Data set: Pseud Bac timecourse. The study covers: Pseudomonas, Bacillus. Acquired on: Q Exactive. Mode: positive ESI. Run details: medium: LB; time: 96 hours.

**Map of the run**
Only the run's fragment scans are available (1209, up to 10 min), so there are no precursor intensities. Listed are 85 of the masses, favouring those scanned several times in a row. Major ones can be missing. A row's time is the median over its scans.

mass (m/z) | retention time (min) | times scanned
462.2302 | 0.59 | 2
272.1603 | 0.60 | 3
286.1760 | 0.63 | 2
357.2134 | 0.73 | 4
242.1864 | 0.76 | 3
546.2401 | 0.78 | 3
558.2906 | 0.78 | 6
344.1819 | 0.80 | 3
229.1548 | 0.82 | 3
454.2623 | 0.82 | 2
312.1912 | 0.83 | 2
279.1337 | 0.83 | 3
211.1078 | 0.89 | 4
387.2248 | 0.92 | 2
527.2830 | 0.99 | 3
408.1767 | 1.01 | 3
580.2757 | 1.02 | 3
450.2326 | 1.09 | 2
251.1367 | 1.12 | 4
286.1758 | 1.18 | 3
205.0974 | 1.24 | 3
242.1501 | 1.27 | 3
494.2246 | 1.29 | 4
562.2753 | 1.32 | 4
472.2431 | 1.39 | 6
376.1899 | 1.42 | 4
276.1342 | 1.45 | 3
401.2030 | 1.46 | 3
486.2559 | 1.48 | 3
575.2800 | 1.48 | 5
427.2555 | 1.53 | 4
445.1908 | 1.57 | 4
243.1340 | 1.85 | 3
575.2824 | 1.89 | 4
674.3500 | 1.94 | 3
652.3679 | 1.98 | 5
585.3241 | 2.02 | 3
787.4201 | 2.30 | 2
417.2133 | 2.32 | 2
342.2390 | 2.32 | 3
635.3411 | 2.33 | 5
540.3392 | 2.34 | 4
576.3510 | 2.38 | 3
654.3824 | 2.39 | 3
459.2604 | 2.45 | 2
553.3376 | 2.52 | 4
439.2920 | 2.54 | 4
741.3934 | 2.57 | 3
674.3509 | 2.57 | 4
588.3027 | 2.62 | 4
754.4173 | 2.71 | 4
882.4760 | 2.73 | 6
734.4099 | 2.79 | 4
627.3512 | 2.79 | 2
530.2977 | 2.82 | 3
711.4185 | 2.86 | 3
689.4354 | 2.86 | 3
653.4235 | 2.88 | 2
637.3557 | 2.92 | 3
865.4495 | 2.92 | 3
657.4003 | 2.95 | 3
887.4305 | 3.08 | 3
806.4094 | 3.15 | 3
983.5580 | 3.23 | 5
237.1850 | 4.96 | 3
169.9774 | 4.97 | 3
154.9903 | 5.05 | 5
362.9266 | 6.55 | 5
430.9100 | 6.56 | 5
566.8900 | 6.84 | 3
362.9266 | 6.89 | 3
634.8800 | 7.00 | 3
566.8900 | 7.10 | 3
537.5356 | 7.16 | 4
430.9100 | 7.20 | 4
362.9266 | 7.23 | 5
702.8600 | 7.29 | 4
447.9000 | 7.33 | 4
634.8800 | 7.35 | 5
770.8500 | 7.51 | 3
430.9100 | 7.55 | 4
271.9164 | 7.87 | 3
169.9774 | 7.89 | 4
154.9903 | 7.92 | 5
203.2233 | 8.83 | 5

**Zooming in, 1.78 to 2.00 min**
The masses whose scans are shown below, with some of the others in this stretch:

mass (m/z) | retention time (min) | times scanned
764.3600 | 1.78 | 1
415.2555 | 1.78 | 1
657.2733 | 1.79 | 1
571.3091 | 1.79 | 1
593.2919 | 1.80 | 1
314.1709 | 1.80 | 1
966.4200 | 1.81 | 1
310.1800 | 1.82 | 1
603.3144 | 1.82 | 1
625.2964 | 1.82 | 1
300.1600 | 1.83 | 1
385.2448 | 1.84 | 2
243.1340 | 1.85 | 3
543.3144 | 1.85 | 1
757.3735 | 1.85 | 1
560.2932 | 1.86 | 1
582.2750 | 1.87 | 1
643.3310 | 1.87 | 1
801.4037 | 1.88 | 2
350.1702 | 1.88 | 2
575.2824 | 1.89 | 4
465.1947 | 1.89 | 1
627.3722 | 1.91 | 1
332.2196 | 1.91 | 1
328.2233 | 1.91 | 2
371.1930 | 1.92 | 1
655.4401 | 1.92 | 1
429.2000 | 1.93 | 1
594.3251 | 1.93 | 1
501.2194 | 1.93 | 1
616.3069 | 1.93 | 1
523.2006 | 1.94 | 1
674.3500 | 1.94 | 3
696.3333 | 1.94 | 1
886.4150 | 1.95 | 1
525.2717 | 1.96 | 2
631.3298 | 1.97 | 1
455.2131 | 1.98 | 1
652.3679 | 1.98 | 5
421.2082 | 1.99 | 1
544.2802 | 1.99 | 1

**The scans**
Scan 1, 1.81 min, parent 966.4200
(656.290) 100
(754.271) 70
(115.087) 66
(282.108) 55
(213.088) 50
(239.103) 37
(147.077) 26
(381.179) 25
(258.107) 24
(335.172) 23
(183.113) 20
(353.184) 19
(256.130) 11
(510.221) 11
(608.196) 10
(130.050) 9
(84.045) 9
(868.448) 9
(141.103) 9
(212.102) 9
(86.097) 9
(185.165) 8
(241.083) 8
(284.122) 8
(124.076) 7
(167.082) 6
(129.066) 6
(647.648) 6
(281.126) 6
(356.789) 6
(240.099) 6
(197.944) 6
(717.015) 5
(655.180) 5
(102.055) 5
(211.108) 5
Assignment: Small ions: 147.077 C5H11N2O3+, 141.103 C7H13N2O+, 130.050 C5H8NO3+, 129.066 C5H9N2O2+, 124.076 C7H10NO+, 115.087 C5H11N2O+, 86.097 C5H12N+, 84.045 C4H6NO+.

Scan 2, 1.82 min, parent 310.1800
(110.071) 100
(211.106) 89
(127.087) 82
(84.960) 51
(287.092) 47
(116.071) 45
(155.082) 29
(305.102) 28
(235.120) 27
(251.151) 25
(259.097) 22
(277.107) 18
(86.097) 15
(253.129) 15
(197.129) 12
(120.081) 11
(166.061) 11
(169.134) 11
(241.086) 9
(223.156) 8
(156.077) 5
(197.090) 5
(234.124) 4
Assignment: Small ions: 120.081 C8H10N+, 116.071 C5H10NO2+, 110.071 C5H8N3+, 86.097 C5H12N+.

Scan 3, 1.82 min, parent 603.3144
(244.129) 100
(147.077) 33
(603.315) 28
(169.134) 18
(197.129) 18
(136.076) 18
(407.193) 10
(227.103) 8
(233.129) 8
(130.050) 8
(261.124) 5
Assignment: [M+H]+ of C29H42N6O8; probably CC(C)C(N)C(=O)N1CCCC1C(=O)NC(Cc1ccc(O)cc1)C(=O)N1CCCC1C(=O)NC(CCC(N)=O)C(=O)O or a near isomer. Likely class: Polypeptides.
Assigned peaks: m/z 603.315 precursor | m/z 407.193 C19H27N4O6+ | m/z 261.124 C14H17N2O3+ | m/z 244.129 C10H18N3O4+ | m/z 233.129 C13H17N2O2+ | m/z 227.103 C10H15N2O4+ | m/z 197.129 C10H17N2O2+ | m/z 169.134 C9H17N2O+ | m/z 147.077 C5H11N2O3+ | m/z 136.076 C8H10NO+ | m/z 130.050 C5H8NO3+

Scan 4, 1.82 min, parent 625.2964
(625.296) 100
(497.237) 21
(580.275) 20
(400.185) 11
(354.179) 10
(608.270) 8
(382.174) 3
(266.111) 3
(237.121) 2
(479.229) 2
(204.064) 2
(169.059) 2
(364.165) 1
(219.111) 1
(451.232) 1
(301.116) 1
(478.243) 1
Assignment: Comes out with scan 3, and together they fit one molecule, C29H42N6O8, as [M+H]+ there and [M+Na]+ here. [M+Na]+ of C29H42N6O8; a weak lead is CC(C)C(N)C(=O)N1CCCC1C(=O)NC(Cc1ccc(O)cc1)C(=O)N1CCCC1C(=O)NC(CCC(N)=O)C(=O)O or something close to it. Likely class: Polypeptides.
Assigned peaks: m/z 625.296 precursor | m/z 608.270 C29H39N5NaO8+ | m/z 580.275 C28H39N5NaO7+ | m/z 400.185 C19H27N3NaO5+ | m/z 382.174 C19H25N3NaO4+ | m/z 354.179 C18H25N3NaO3+ | m/z 266.111 C10H17N3NaO4+ | m/z 237.121 C10H18N2NaO3+ | m/z 219.111 C10H16N2NaO2+ | m/z 204.064 C9H11NNaO3+ | m/z 169.059 C5H10N2NaO3+

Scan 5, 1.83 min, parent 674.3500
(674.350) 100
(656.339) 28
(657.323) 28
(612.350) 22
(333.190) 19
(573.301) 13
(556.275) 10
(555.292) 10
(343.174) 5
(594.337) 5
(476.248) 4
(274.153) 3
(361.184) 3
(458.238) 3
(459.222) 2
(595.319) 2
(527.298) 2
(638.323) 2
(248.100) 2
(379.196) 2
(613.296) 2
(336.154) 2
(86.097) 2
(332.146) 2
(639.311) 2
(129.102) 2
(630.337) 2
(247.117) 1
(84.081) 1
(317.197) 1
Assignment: Ion formula probably C30H49N7NaO9+.
Assigned peaks: m/z 674.350 precursor | m/z 657.323 C30H46N6NaO9+ | m/z 656.339 C30H47N7NaO8+ | m/z 613.296 C28H42N6NaO8+ | m/z 612.350 C29H47N7NaO6+ | m/z 274.153 C13H21N3NaO2+ | m/z 248.100 C10H15N3NaO3+ | m/z 129.102 C6H13N2O+ | m/z 86.097 C5H12N+ | m/z 84.081 C5H10N+

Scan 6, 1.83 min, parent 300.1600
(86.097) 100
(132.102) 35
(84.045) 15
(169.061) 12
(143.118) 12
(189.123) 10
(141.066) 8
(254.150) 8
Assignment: Formula candidates: C18H22NO3+, score 0.82. The first would be C18H21NO3 as [M+H]+. If C18H22NO3+: assigned product ions: 132.102 C6H14NO2+, 86.097 C5H12N+, 84.045 C4H6NO+.

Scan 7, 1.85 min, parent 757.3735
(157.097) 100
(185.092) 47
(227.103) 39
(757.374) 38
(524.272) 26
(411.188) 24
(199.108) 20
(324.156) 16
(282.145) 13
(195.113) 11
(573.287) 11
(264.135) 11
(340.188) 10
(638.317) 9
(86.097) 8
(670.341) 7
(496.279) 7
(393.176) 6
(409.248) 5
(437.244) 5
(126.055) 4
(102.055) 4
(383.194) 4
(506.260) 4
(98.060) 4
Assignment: C32H53N8O13+; most likely C32H52N8O13 as [M+H]+. No structure assigned.
Assigned peaks: m/z 757.374 precursor | m/z 670.341 C29H48N7O11+ | m/z 573.287 C24H41N6O10+ | m/z 437.244 C26H33N2O4+ | m/z 409.248 C25H33N2O3+ | m/z 383.194 C18H23N8O2+ | m/z 282.145 C13H20N3O4+ | m/z 264.135 C13H18N3O3+ | m/z 227.103 C10H15N2O4+ | m/z 199.108 C9H15N2O3+ | m/z 195.113 C10H15N2O2+ | m/z 185.092 C8H13N2O3+ | m/z 157.097 C7H13N2O2+ | m/z 126.055 C6H8NO2+ | m/z 102.055 C4H8NO2+ | m/z 98.060 C5H8NO+ | m/z 86.097 C5H12N+

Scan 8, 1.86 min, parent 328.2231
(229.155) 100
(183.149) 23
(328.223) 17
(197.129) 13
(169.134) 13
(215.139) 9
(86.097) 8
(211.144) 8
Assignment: C16H30N3O4+; most likely C16H29N3O4 as [M+H]+. No structure assigned. Likely class: Carboxylic acids and derivatives.
Structure candidates for C16H29N3O4 [M+H]+, most likely first: Diprotin B, CC(C)CC(NC(=O)C1CCCN1C(=O)C(N)C(C)C)C(=O)O 19% | CCC(C)C(NC(=O)C1CCCN1C(=O)C(N)C(C)C)C(=O)O 9% | other 72%
Assigned peaks: m/z 328.223 precursor | m/z 229.155 C11H21N2O3+ | m/z 215.139 C10H19N2O3+ | m/z 211.144 C11H19N2O2+ | m/z 197.129 C10H17N2O2+ | m/z 183.149 C10H19N2O+ | m/z 169.134 C9H17N2O+ | m/z 86.097 C5H12N+

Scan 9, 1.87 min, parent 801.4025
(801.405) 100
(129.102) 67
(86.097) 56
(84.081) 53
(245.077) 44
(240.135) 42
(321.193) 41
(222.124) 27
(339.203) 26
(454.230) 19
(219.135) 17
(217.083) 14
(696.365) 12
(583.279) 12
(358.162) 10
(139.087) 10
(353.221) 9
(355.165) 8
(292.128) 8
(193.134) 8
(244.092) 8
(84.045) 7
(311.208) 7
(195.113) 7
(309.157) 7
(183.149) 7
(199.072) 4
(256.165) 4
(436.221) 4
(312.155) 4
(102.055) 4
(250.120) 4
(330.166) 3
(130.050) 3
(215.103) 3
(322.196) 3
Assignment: Small ions: 139.087 C7H11N2O+, 129.102 C6H13N2O+, 102.055 C4H8NO2+, 86.097 C5H12N+, 84.081 C5H10N+, 84.045 C4H6NO+.

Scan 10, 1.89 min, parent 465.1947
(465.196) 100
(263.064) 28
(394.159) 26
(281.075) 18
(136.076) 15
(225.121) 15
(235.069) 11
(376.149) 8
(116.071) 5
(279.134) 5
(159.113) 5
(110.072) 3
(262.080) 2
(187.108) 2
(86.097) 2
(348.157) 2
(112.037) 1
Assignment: C19H30N4NaO8+; most likely C19H30N4O8 as [M+Na]+. No structure assigned.
Assigned peaks: m/z 465.196 precursor | m/z 394.159 C16H25N3NaO7+ | m/z 376.149 C16H23N3NaO6+ | m/z 348.157 C17H22N3O5+ | m/z 281.075 C10H14N2NaO6+ | m/z 279.134 C14H19N2O4+ | m/z 263.064 C10H12N2NaO5+ | m/z 262.080 C10H13N3NaO4+ | m/z 235.069 C9H12N2NaO4+ | m/z 225.121 C9H18N2NaO3+ | m/z 187.108 C8H15N2O3+ | m/z 159.113 C7H15N2O2+ | m/z 136.076 C8H10NO+ | m/z 116.071 C5H10NO2+ | m/z 112.037 C3H7NNaO2+ | m/z 110.072 C5H8N3+ | m/z 86.097 C5H12N+

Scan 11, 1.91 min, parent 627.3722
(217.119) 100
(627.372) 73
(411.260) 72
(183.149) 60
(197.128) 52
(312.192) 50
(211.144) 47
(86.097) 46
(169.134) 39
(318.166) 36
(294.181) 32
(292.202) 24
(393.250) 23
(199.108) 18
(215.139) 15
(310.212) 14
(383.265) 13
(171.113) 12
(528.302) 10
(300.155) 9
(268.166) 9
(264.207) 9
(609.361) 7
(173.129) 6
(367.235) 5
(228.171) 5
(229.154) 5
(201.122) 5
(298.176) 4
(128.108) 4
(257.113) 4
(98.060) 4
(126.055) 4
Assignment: [M+H]+ of C29H50N6O9; a weak lead is CCC(C)C(NC(=O)C1CCCN1C(=O)C(N)C(C)C)C(=O)NC(C(=O)N1CCCC1C(=O)NC(C(=O)O)C(C)O)C(C)O or something close to it. Likely class: Polypeptides.
Structure candidates for C29H50N6O9 [M+H]+, most likely first: CCC(C)C(NC(=O)C1CCCN1C(=O)C(N)C(C)C)C(=O)NC(C(=O)N1CCCC1C(=O)NC(C(=O)O)C(C)O)C(C)O 26% | CC(C)CC(NC(=O)C1CCCN1C(=O)C(N)C(C)C)C(=O)NC(C(=O)N1CCCC1C(=O)NC(C(=O)O)C(C)O)C(C)O (in silico) 6% | other 68%
Assigned peaks: m/z 627.372 precursor | m/z 609.361 C29H49N6O8+ | m/z 528.302 C24H42N5O8+ | m/z 367.235 C18H31N4O4+ | m/z 318.166 C13H24N3O6+ | m/z 312.192 C15H26N3O4+ | m/z 310.212 C16H28N3O3+ | m/z 300.155 C13H22N3O5+ | m/z 298.176 C14H24N3O4+ | m/z 294.181 C15H24N3O3+ | m/z 292.202 C16H26N3O2+ | m/z 268.166 C13H22N3O3+ | m/z 264.207 C15H26N3O+ | m/z 257.113 C11H17N2O5+ | m/z 229.154 C11H21N2O3+ | m/z 228.171 C11H22N3O2+ | m/z 217.119 C9H17N2O4+ | m/z 215.139 C10H19N2O3+ | m/z 211.144 C11H19N2O2+ | m/z 199.108 C9H15N2O3+ | m/z 197.128 C10H17N2O2+ | m/z 183.149 C10H19N2O+ | m/z 173.129 C8H17N2O2+ | m/z 171.113 C8H15N2O2+ | m/z 169.134 C9H17N2O+ | m/z 128.108 C7H14NO+ | m/z 126.055 C6H8NO2+ | m/z 98.060 C5H8NO+ | m/z 86.097 C5H12N+

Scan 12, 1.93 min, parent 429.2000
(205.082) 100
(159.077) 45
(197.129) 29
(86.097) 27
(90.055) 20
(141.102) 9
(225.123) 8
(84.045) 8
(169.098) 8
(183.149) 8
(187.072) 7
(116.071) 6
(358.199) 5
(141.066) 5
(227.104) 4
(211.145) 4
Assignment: C18H29N4O8+; most likely C18H28N4O8 as [M+H]+. No structure assigned.
Assigned peaks: m/z 358.199 C16H28N3O6+ | m/z 225.123 C11H17N2O3+ | m/z 211.145 C11H19N2O2+ | m/z 205.082 C7H13N2O5+ | m/z 197.129 C10H17N2O2+ | m/z 187.072 C7H11N2O4+ | m/z 183.149 C10H19N2O+ | m/z 169.098 C8H13N2O2+ | m/z 159.077 C6H11N2O3+ | m/z 141.102 C7H13N2O+ | m/z 141.066 C6H9N2O2+ | m/z 116.071 C5H10NO2+ | m/z 90.055 C3H8NO2+ | m/z 86.097 C5H12N+ | m/z 84.045 C4H6NO+

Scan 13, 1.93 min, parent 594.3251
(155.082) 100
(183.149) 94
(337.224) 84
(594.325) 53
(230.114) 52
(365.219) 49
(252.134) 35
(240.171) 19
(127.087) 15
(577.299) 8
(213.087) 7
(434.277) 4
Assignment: [M+H]+ of C27H43N7O8; a weak lead is CCC(C)C(NC(=O)C1CCCN1C(=O)CNC(=O)C1CCCN1)C(=O)N1CCCC1C(=O)NC(CC(N)=O)C(=O)O or something close to it.
Assigned peaks: m/z 594.325 precursor | m/z 577.299 C27H41N6O8+ | m/z 365.219 C18H29N4O4+ | m/z 252.134 C12H18N3O3+ | m/z 240.171 C12H22N3O2+ | m/z 230.114 C9H16N3O4+ | m/z 213.087 C9H13N2O4+ | m/z 183.149 C10H19N2O+ | m/z 155.082 C7H11N2O2+ | m/z 127.087 C6H11N2O+

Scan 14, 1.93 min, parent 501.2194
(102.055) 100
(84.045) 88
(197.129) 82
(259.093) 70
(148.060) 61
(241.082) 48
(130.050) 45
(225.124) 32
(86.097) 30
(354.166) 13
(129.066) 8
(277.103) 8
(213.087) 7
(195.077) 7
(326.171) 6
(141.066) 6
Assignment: C21H33N4O10+; most likely C21H32N4O10 as [M+H]+. No structure assigned.
Structure candidates for C21H32N4O10 [M+H]+, most likely first: CC(C)CC(NC(=O)C1CCC(=O)N1)C(=O)NC(CCC(=O)O)C(=O)NC(CCC(=O)O)C(=O)O (in silico) 13% | CCC(C)C(NC(=O)C1CCC(=O)N1)C(=O)NC(CCC(=O)O)C(=O)NC(CCC(=O)O)C(=O)O (in silico) 5% | other 82%
Assigned peaks: m/z 354.166 C16H24N3O6+ | m/z 326.171 C15H24N3O5+ | m/z 277.103 C10H17N2O7+ | m/z 259.093 C10H15N2O6+ | m/z 241.082 C10H13N2O5+ | m/z 225.124 C11H17N2O3+ | m/z 213.087 C9H13N2O4+ | m/z 197.129 C10H17N2O2+ | m/z 195.077 C9H11N2O3+ | m/z 148.060 C5H10NO4+ | m/z 141.066 C6H9N2O2+ | m/z 130.050 C5H8NO3+ | m/z 129.066 C5H9N2O2+ | m/z 102.055 C4H8NO2+ | m/z 86.097 C5H12N+ | m/z 84.045 C4H6NO+

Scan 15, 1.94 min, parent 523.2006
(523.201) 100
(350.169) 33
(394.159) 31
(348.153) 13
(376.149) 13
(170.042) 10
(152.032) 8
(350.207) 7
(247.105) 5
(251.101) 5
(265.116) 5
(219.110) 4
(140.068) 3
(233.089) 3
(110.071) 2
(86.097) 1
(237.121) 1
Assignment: Elutes with scan 14, and the two masses fit one molecule, C21H32N4O10, as [M+H]+ there and [M+Na]+ here. So this ion is probably C21H32N4NaO10+.
Structure candidates for C21H32N4O10 [M+Na]+, most likely first: CC(C)C(NC(=O)C1CCCN1C=O)C(=O)NC(CCC(=O)O)C(=O)NC(CCC(=O)O)C(=O)O (in silico) 5% | CCC(C)C(NC(=O)C1CCC(=O)N1)C(=O)NC(CCC(=O)O)C(=O)NC(CCC(=O)O)C(=O)O (in silico) 5% | CC(C)CC(NC(=O)C1CCC(=O)N1)C(=O)NC(CCC(=O)O)C(=O)NC(CCC(=O)O)C(=O)O (in silico) 4% | other 86%
Assigned peaks: m/z 523.201 precursor | m/z 394.159 C16H25N3NaO7+ | m/z 350.207 C18H28N3O4+ | m/z 350.169 C15H25N3NaO5+ | m/z 348.153 C15H23N3NaO5+ | m/z 265.116 C11H18N2NaO4+ | m/z 251.101 C10H16N2NaO4+ | m/z 247.105 C11H16N2NaO3+ | m/z 237.121 C10H18N2NaO3+ | m/z 233.089 C10H14N2NaO3+ | m/z 219.110 C10H16N2NaO2+ | m/z 170.042 C5H9NNaO4+ | m/z 152.032 C5H7NNaO3+ | m/z 140.068 C5H11NNaO2+ | m/z 110.071 C5H8N3+ | m/z 86.097 C5H12N+

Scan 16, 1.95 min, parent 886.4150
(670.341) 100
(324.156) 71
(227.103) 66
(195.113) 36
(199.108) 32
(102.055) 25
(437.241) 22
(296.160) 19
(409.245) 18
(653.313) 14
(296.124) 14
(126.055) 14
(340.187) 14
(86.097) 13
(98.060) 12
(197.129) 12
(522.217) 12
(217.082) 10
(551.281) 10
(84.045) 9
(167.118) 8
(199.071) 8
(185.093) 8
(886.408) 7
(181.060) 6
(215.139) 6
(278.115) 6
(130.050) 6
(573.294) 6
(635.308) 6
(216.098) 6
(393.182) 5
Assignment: Small ions: 167.118 C9H15N2O+, 130.050 C5H8NO3+, 126.055 C6H8NO2+, 102.055 C4H8NO2+, 98.060 C5H8NO+, 86.097 C5H12N+, 84.045 C4H6NO+.

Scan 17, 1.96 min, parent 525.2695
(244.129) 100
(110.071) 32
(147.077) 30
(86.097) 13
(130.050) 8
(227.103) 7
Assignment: C23H37N6O8+; most likely C23H36N6O8 as [M+H]+. No structure assigned. Likely class: Polypeptides.
Structure candidates for C23H36N6O8 [M+H]+, most likely first: CC(C)CC(NC(=O)CNC(=O)C1CCC(=O)N1)C(=O)N1CCCC1C(=O)NC(CCC(N)=O)C(=O)O (in silico) 6% | CCC(C)C(NC(=O)CNC(=O)C1CCC(=O)N1)C(=O)N1CCCC1C(=O)NC(CCC(N)=O)C(=O)O (in silico) 4% | other 90%
Assigned peaks: m/z 244.129 C10H18N3O4+ | m/z 147.077 C5H11N2O3+ | m/z 130.050 C5H8NO3+ | m/z 110.071 C5H8N3+ | m/z 86.097 C5H12N+

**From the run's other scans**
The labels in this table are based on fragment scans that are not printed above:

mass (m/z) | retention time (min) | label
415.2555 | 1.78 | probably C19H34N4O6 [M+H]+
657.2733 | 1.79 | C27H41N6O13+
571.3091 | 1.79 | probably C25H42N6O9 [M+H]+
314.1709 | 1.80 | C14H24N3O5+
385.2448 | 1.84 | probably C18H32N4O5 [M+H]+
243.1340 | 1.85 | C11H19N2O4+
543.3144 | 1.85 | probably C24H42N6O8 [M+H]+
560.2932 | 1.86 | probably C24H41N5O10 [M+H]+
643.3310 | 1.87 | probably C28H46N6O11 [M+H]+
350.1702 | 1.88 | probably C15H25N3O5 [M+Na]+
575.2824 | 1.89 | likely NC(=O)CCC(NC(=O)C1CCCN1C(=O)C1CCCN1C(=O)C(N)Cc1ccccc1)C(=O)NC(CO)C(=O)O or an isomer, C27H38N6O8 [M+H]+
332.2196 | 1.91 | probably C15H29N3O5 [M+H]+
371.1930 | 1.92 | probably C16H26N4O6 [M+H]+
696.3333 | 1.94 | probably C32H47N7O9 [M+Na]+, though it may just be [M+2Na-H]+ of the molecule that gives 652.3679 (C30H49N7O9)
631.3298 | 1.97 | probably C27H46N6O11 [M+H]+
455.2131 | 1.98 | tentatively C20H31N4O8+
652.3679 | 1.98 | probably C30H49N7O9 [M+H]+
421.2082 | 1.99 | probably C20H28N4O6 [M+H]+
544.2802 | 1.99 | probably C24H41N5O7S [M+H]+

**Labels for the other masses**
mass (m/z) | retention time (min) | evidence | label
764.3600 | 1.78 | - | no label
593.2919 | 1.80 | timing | probably [M+Na]+ of the molecule that gives 571.3091 (C25H42N6O9)
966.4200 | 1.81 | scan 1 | no label
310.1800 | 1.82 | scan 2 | no label
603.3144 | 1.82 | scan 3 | likely CC(C)C(N)C(=O)N1CCCC1C(=O)NC(Cc1ccc(O)cc1)C(=O)N1CCCC1C(=O)NC(CCC(N)=O)C(=O)O or an isomer, C29H42N6O8 [M+H]+
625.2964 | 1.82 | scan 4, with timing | probably [M+Na]+ of the molecule that gives 603.3144 (C29H42N6O8)
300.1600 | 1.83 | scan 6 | no label
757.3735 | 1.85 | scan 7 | probably C32H52N8O13 [M+H]+
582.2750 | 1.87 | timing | probably [M+Na]+ of the molecule that gives 560.2932 (C24H41N5O10)
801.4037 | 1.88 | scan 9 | no label
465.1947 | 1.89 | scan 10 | probably C19H30N4O8 [M+Na]+
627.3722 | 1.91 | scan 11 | tentatively CCC(C)C(NC(=O)C1CCCN1C(=O)C(N)C(C)C)C(=O)NC(C(=O)N1CCCC1C(=O)NC(C(=O)O)C(C)O)C(C)O or an isomer, C29H50N6O9 [M+H]+
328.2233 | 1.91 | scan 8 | probably C16H29N3O4 [M+H]+
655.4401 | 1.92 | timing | probably [2M+H]+ of the molecule that gives 328.2233 (C16H29N3O4)
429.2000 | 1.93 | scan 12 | probably C18H28N4O8 [M+H]+
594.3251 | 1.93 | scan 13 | tentatively CCC(C)C(NC(=O)C1CCCN1C(=O)CNC(=O)C1CCCN1)C(=O)N1CCCC1C(=O)NC(CC(N)=O)C(=O)O or an isomer, C27H43N7O8 [M+H]+
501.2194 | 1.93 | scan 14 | probably C21H32N4O10 [M+H]+
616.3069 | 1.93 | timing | probably [M+Na]+ of the molecule that gives 594.3251 (C27H43N7O8)
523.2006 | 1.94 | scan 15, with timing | probably [M+Na]+ of the molecule that gives 501.2194 (C21H32N4O10)
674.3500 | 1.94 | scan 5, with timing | probably [M+Na]+ of the molecule that gives 652.3679 (C30H49N7O9)
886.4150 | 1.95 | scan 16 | no label
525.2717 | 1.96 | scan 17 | probably C23H36N6O8 [M+H]+

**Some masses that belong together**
- At 1.79 min, 2 masses probably come from one molecule, C25H42N6O9: 571.3091 [M+H]+ and 593.2919 [M+Na]+.
- At 1.82 min, 2 masses probably come from one molecule, likely CC(C)C(N)C(=O)N1CCCC1C(=O)NC(Cc1ccc(O)cc1)C(=O)N1CCCC1C(=O)NC(CCC(N)=O)C(=O)O or an isomer (C29H42N6O8): 603.3144 [M+H]+ and 625.2964 [M+Na]+.
- At 1.86 min, 2 masses probably come from one molecule, C24H41N5O10: 560.2932 [M+H]+ and 582.2750 [M+Na]+.
- At 1.91 min, 2 masses probably come from one molecule, C16H29N3O4: 328.2233 [M+H]+ and 655.4401 [2M+H]+.
- At 1.93 min, 2 masses probably come from one molecule, tentatively CCC(C)C(NC(=O)C1CCCN1C(=O)CNC(=O)C1CCCN1)C(=O)N1CCCC1C(=O)NC(CC(N)=O)C(=O)O or an isomer (C27H43N7O8): 594.3251 [M+H]+ and 616.3069 [M+Na]+.
- At 1.93 min, 2 masses probably come from one molecule, C21H32N4O10: 501.2194 [M+H]+ and 523.2006 [M+Na]+.
- At 1.98 min, 2 masses probably come from one molecule, C30H49N7O9: 652.3679 [M+H]+ and 674.3500 [M+Na]+.